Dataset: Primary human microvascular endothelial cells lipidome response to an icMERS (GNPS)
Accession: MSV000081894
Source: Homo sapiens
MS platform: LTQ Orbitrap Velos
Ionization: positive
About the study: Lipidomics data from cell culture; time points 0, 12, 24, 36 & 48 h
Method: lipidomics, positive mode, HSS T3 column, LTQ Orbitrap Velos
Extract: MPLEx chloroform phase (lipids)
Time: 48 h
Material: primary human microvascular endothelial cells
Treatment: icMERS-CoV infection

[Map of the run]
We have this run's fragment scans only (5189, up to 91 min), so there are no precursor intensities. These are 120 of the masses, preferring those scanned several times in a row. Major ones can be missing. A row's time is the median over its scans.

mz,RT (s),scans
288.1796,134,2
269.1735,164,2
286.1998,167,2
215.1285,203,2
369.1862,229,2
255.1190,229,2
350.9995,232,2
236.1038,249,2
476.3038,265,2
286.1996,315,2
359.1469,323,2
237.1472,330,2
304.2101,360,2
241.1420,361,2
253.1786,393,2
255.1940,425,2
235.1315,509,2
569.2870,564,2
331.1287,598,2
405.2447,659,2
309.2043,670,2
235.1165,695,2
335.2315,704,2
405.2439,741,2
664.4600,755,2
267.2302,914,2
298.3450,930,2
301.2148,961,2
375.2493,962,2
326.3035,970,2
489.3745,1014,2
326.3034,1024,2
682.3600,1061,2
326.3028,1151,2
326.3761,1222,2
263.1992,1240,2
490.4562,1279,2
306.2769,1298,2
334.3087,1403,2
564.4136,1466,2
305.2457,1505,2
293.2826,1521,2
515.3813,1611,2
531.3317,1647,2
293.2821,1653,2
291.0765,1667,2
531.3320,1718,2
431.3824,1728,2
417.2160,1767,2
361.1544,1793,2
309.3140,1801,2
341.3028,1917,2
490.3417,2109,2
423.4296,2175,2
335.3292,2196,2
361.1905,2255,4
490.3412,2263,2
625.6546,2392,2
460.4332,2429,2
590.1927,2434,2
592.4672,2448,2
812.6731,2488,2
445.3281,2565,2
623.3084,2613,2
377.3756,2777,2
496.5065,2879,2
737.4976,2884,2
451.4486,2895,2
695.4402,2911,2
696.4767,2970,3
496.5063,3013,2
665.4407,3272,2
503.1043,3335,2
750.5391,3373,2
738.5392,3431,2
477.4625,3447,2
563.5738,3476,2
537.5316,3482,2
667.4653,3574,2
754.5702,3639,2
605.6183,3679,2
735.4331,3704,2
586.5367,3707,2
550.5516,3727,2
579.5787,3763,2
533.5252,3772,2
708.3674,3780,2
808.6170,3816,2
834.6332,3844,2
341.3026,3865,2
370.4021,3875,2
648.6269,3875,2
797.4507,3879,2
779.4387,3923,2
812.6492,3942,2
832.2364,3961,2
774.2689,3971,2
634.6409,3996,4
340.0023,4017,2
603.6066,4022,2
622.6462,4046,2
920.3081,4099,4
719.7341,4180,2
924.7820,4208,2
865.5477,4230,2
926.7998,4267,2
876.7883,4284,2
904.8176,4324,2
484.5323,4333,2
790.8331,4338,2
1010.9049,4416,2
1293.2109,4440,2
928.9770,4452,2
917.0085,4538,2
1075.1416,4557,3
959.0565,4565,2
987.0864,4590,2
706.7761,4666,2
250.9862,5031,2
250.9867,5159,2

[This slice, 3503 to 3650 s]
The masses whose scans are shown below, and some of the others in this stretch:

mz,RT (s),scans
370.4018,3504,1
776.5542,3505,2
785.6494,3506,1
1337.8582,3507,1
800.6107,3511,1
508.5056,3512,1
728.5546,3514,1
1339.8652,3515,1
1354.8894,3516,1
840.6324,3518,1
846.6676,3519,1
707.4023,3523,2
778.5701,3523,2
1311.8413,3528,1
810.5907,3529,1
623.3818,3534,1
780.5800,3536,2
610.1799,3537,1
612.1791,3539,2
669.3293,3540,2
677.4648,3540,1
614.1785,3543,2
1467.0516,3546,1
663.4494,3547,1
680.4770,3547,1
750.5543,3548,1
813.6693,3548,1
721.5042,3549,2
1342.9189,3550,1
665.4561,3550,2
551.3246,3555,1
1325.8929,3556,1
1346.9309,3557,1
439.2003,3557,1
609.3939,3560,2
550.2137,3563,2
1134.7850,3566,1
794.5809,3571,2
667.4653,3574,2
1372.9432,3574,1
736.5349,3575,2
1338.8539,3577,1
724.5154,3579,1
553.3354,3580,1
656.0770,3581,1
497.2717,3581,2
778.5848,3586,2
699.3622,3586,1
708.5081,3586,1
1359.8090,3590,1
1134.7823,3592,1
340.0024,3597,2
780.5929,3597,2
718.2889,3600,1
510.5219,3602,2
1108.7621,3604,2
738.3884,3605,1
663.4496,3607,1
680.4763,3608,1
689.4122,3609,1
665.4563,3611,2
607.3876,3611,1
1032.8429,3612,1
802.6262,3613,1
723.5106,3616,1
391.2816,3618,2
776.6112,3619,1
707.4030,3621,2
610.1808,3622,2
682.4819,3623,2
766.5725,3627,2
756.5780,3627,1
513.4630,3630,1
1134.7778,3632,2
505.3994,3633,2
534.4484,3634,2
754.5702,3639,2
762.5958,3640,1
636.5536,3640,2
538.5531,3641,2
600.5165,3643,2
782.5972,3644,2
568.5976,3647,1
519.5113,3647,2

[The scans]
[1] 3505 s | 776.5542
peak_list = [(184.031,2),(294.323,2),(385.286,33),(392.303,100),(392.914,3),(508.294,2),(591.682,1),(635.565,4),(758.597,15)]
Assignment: The ion is C45H79NO7P+. A better scan would help confirm this. Confidence 0.97.

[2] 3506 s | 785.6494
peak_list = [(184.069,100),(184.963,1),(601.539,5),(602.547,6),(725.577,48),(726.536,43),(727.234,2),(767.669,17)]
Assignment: Ion formula probably C45H90N2O6P+.

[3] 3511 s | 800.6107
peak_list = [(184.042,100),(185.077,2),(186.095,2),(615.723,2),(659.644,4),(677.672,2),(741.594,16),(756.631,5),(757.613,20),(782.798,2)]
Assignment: Ion formula probably C45H87NO8P+. A better scan would help confirm this. Confidence 0.70.

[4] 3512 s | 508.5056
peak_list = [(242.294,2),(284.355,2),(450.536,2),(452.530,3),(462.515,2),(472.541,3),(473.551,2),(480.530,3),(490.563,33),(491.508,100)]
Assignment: Ion formula probably C33H66NO2+. A better scan would help confirm this.

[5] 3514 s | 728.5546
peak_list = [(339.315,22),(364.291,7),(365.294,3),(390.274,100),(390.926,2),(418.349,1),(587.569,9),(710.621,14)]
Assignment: Likely the lipid PE 36:1 (C41H80NO8P, [M+H-H2O]+). Confidence 0.74.
Peak assignments: 390.274 C20H41NO4P+

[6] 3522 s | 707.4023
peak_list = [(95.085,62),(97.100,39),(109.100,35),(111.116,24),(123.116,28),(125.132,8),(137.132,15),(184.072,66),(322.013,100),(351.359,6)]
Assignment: Small ions: 137.132 C10H17+, 125.132 C9H17+, 123.116 C9H15+, 111.116 C8H15+, 109.100 C8H13+, 97.100 C7H13+, 95.085 C7H11+. No formula scored well. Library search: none.

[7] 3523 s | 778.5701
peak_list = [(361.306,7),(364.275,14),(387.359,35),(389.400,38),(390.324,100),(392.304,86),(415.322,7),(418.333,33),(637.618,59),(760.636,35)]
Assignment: Tentatively the lipid PE 40:4 (C45H82NO8P, [M+H-H2O]+). Confidence 0.53.
Peak assignments: 387.359 C27H47O+

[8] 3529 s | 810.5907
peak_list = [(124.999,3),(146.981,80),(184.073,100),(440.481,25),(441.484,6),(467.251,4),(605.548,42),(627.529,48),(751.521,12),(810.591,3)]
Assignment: Ion formula probably C44H86NNaO8P+. A better scan would help confirm this. Confidence 0.82.
Peak assignments: 146.981 C2H5NaO4P+ | 440.481 C29H62NO+ | 751.521 C41H77NaO8P+ loss of C3H9N | 810.591 C44H86NNaO8P+ precursor

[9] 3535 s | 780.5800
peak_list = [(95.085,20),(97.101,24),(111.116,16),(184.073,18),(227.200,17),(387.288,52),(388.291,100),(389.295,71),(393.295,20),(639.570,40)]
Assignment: Small ions: 111.116 C8H15+, 97.101 C7H13+, 95.085 C7H11+. No formula scored well. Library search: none.

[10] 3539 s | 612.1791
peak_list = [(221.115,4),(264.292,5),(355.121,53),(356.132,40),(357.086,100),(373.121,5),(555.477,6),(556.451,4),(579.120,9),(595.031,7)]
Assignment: Reads as siloxane background ion. A better scan would help confirm this. Confidence 0.93.

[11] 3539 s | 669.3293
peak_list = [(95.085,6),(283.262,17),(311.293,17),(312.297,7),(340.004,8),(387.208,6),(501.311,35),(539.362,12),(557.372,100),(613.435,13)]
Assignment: Small ions: 95.085 C7H11+. No formula scored well. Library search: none.

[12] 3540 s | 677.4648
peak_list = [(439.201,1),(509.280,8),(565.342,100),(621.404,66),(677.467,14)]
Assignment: Ion formula probably C43H66O4P+. Confidence 0.52.
Peak assignments: 509.280 C31H42O4P+ | 565.342 C35H50O4P+ | 621.404 C39H58O4P+ loss of C4H8 | 677.467 C43H66O4P+ precursor

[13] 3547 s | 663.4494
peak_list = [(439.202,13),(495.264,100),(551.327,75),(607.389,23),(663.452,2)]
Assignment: Likely Tris(2,4-di-tert-butylphenyl)phosphate, CC(C)(C)c1ccc(OP(=O)(Oc2ccc(C(C)(C)C)cc2C(C)(C)C)Oc2ccc(C(C)(C)C)cc2C(C)(C)C)c(C(C)(C)C)c1 or a close isomer (C42H63O4P, [M+H]+). Confidence 0.75.
Peak assignments: 439.202 C26H32O4P+ | 495.264 C30H40O4P+ | 551.327 C34H48O4P+ | 607.389 C38H56O4P+ loss of C4H8 | 663.452 C42H64O4P+ precursor
Possible structures for C42H63O4P [M+H]+ (probability): Tris(2,4-di-tert-butylphenyl)phosphate, CC(C)(C)c1ccc(OP(=O)(Oc2ccc(C(C)(C)C)cc2C(C)(C)C)Oc2ccc(C(C)(C)C)cc2C(C)(C)C)c(C(C)(C)C)c1: 40% | tris(3,5-ditert-butylphenyl) phosphate, CC(C)(C)c1cc(OP(=O)(Oc2cc(C(C)(C)C)cc(C(C)(C)C)c2)Oc2cc(C(C)(C)C)cc(C(C)(C)C)c2)cc(C(C)(C)C)c1: 4% | not listed: 56%

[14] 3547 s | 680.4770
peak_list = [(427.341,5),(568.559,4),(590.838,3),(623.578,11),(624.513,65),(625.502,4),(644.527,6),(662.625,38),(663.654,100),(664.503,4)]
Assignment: The ion is C42H67NO4P+. Another ion of the same compound would help confirm this. Some main peaks are unassigned, so the spectrum may be mixed.

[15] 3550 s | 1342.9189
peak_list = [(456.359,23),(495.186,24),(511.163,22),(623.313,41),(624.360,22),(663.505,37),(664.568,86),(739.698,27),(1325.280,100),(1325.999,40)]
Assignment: The ion is C84H130NO8P2+. Another ion of the same compound would help confirm this. Some main peaks are unassigned, so the spectrum may be mixed.

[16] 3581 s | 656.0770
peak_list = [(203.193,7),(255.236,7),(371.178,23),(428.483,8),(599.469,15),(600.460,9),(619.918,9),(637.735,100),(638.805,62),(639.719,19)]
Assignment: Reads as inorganic or metal-containing ion. Confidence 0.65.

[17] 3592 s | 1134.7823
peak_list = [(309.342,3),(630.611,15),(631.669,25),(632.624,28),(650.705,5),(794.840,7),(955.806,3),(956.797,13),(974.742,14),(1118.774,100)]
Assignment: Ion formula probably C60H112NO18+.

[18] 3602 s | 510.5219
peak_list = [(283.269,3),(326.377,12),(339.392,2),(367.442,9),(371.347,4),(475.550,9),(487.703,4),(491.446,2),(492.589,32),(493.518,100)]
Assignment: Ion formula probably C33H68NO2+. A better scan would help confirm this. Confidence 0.78.
Peak assignments: 326.377 C22H48N+

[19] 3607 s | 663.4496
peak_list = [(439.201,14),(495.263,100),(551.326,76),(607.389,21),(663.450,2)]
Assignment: Likely Tris(2,4-di-tert-butylphenyl)phosphate, CC(C)(C)c1ccc(OP(=O)(Oc2ccc(C(C)(C)C)cc2C(C)(C)C)Oc2ccc(C(C)(C)C)cc2C(C)(C)C)c(C(C)(C)C)c1 or a close isomer (C42H63O4P, [M+H]+). Confidence 0.75.
Peak assignments: 439.201 C26H32O4P+ | 495.263 C30H40O4P+ | 551.326 C34H48O4P+ | 607.389 C38H56O4P+ loss of C4H8 | 663.450 C42H64O4P+ precursor
Possible structures for C42H63O4P [M+H]+ (probability): Tris(2,4-di-tert-butylphenyl)phosphate, CC(C)(C)c1ccc(OP(=O)(Oc2ccc(C(C)(C)C)cc2C(C)(C)C)Oc2ccc(C(C)(C)C)cc2C(C)(C)C)c(C(C)(C)C)c1: 40% | tris(3,5-ditert-butylphenyl) phosphate, CC(C)(C)c1cc(OP(=O)(Oc2cc(C(C)(C)C)cc(C(C)(C)C)c2)Oc2cc(C(C)(C)C)cc(C(C)(C)C)c2)cc(C(C)(C)C)c1: 4% | not listed: 56%

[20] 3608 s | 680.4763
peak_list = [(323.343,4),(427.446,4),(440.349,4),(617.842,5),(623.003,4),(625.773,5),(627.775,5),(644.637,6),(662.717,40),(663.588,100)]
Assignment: The ion is C42H67NO4P+. Another ion of the same compound would help confirm this. Some main peaks are unassigned, so the spectrum may be mixed.

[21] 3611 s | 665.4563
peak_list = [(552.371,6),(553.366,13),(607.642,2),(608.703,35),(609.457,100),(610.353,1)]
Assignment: The ion is C42H64O4P+. What was isolated is the M+2 isotope of that ion.

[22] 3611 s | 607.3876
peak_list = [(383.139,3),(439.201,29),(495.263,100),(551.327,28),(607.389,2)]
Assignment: C38H56O4P+; most likely C38H55O4P as [M+H]+. No structure assigned. Confidence 0.88.
Peak assignments: 439.201 C26H32O4P+ | 495.263 C30H40O4P+ | 551.327 C34H48O4P+ loss of C4H8 | 607.389 C38H56O4P+ precursor
Possible structures for C38H55O4P [M+H]+ (probability): CC(C)(C)c1ccc(OP(=O)(Oc2ccc(C(C)(C)C)cc2C(C)(C)C)Oc2ccc(C(C)(C)C)cc2C(C)(C)C)cc1 (in silico): 16% | (2-tert-butylphenyl) bis(2,4-ditert-butylphenyl) phosphate, CC(C)(C)c1ccc(OP(=O)(Oc2ccccc2C(C)(C)C)Oc2ccc(C(C)(C)C)cc2C(C)(C)C)c(C(C)(C)C)c1: 4% | not listed: 80%

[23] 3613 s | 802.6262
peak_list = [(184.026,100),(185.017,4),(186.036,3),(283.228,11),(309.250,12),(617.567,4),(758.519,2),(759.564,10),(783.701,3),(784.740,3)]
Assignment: Ion formula probably C45H89NO8P+. A better scan would help confirm this. Some main peaks are unassigned, so the spectrum may be mixed.

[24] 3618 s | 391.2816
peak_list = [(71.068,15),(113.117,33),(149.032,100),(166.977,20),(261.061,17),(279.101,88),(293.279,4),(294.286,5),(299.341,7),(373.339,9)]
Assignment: Ion formula probably C24H39O4+. A better scan would help confirm this. Some main peaks are unassigned, so the spectrum may be mixed.

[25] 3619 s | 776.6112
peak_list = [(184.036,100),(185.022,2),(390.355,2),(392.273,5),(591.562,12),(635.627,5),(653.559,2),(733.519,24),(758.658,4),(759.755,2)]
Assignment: Tentatively the lipid PC 35:0 (C43H86NO8P, [M+H]+). A better scan would help confirm this. Confidence 0.67.
Peak assignments: 184.036 C4H11NO5P+

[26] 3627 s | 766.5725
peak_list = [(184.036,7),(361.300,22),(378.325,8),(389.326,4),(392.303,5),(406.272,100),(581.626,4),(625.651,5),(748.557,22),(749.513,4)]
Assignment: Tentatively the lipid PC 36:3 (C44H82NO8P, [M+H-H2O]+). A better scan would help confirm this. Confidence 0.56.
Peak assignments: 184.036 C4H11NO5P+ | 406.272 C27H36NO2+ | 748.557 C44H79NO6P+ loss of H2O

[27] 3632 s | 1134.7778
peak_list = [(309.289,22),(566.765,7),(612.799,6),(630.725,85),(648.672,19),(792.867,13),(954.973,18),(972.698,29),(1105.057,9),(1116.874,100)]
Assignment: Ion formula probably C60H112NO18+. A better scan would help confirm this.

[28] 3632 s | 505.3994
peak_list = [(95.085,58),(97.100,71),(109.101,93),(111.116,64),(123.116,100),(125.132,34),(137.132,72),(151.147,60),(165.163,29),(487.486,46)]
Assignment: Small ions: 165.163 C12H21+, 151.147 C11H19+, 137.132 C10H17+, 125.132 C9H17+, 123.116 C9H15+, 111.116 C8H15+, 109.101 C8H13+, 97.100 C7H13+, 95.085 C7H11+. Formula candidates: C35H53O2+, score 0.33. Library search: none.

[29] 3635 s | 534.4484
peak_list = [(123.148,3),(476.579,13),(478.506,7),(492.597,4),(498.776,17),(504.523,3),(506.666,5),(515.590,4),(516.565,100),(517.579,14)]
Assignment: The ion is C33H60NO4+. A better scan would help confirm this.

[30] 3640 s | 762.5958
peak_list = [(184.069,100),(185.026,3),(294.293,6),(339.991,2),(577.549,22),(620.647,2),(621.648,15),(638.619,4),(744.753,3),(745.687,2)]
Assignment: The ion is C42H85NO8P+. Some main peaks are unassigned, so the spectrum may be mixed.

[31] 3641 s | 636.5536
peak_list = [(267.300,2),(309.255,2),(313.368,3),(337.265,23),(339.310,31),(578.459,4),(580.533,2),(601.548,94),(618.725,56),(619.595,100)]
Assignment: Ion formula probably C39H74NO5+.

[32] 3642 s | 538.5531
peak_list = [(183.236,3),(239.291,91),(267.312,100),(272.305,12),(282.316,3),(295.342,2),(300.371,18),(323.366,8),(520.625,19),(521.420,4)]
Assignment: The ion is C35H72NO2+. A better scan would help confirm this. Some main peaks are unassigned, so the spectrum may be mixed.

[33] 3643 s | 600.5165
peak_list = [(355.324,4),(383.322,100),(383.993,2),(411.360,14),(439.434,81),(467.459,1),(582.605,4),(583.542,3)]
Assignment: Ion formula probably C35H70NO6+.

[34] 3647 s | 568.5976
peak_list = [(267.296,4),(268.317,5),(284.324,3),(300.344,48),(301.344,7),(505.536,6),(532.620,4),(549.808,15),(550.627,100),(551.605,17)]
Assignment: Reads as inorganic or metal-containing ion. Confidence 0.65.

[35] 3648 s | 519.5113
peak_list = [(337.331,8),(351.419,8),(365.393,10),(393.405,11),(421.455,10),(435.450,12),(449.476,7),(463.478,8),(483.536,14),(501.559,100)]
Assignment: Ion formula probably C35H67O2+. A better scan would help confirm this. Some main peaks are unassigned, so the spectrum may be mixed.

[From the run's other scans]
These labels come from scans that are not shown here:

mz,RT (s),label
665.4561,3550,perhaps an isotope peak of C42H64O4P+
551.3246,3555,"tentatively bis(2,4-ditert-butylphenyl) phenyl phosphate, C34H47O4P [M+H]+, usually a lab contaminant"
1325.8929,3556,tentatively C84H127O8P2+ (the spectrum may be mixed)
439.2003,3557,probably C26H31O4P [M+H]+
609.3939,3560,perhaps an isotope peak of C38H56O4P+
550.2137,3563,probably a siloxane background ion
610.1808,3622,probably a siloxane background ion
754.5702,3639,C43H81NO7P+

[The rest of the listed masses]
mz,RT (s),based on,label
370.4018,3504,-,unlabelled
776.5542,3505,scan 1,probably C45H79NO7P+
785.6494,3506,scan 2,tentatively C45H90N2O6P+
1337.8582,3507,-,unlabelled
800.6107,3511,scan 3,tentatively C45H87NO8P+
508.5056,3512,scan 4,tentatively C33H66NO2+
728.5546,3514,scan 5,"likely PE 36:1, C41H80NO8P [M+H-H2O]+"
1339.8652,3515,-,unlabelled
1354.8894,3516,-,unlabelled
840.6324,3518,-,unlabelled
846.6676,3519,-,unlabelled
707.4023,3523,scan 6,unlabelled
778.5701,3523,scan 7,"tentatively PE 40:4, C45H82NO8P [M+H-H2O]+"
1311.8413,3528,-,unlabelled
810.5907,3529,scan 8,tentatively C44H86NNaO8P+
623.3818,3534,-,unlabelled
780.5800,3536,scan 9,unlabelled
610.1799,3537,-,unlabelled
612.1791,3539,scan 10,probably a siloxane background ion
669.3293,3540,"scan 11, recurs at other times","unlabelled (perhaps background, or a peak's tail)"
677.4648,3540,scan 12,tentatively C43H66O4P+
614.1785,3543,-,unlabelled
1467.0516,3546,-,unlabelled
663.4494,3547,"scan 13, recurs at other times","likely Tris(2,4-di-tert-butylphenyl)phosphate or an isomer, C42H63O4P [M+H]+, usually a lab contaminant (perhaps background, or a peak's tail)"
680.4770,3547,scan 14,probably C42H67NO4P+ (the spectrum may be mixed)
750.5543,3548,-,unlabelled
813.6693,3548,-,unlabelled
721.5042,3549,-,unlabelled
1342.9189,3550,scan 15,probably C84H130NO8P2+ (the spectrum may be mixed)
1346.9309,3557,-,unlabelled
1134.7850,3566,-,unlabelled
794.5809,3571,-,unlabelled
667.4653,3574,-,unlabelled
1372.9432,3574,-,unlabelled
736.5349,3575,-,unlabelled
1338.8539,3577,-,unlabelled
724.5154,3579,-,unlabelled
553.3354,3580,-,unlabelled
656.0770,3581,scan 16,probably an inorganic or metal-containing ion
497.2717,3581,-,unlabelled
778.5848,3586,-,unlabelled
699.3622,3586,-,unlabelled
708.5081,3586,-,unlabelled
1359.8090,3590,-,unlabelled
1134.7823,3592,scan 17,tentatively C60H112NO18+
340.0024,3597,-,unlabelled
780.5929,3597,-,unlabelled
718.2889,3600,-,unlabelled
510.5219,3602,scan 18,tentatively C33H68NO2+
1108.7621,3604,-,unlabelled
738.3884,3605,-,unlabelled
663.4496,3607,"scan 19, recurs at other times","likely Tris(2,4-di-tert-butylphenyl)phosphate or an isomer, C42H63O4P [M+H]+, usually a lab contaminant (perhaps background, or a peak's tail)"
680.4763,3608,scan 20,probably C42H67NO4P+ (the spectrum may be mixed)
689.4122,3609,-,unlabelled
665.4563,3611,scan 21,perhaps an isotope peak of C42H64O4P+
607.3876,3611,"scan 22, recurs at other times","probably C38H55O4P [M+H]+ (perhaps background, or a peak's tail)"
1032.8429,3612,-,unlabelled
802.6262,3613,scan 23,tentatively C45H89NO8P+ (the spectrum may be mixed)
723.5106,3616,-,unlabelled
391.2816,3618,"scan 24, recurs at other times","tentatively C24H39O4+ (the spectrum may be mixed) (perhaps background, or a peak's tail)"
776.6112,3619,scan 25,"tentatively PC 35:0, C43H86NO8P [M+H]+"
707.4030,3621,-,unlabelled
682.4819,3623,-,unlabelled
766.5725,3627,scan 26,"tentatively PC 36:3, C44H82NO8P [M+H-H2O]+"
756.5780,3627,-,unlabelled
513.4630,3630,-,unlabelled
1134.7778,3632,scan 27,tentatively C60H112NO18+
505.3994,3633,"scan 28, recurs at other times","unlabelled (perhaps background, or a peak's tail)"
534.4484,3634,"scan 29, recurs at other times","probably C33H60NO4+ (perhaps background, or a peak's tail)"
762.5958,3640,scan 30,probably C42H85NO8P+ (the spectrum may be mixed)
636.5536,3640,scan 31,tentatively C39H74NO5+
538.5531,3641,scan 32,probably C35H72NO2+ (the spectrum may be mixed)
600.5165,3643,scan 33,tentatively C35H70NO6+
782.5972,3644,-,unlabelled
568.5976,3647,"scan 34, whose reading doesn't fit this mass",unlabelled
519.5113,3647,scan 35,tentatively C35H67O2+ (the spectrum may be mixed)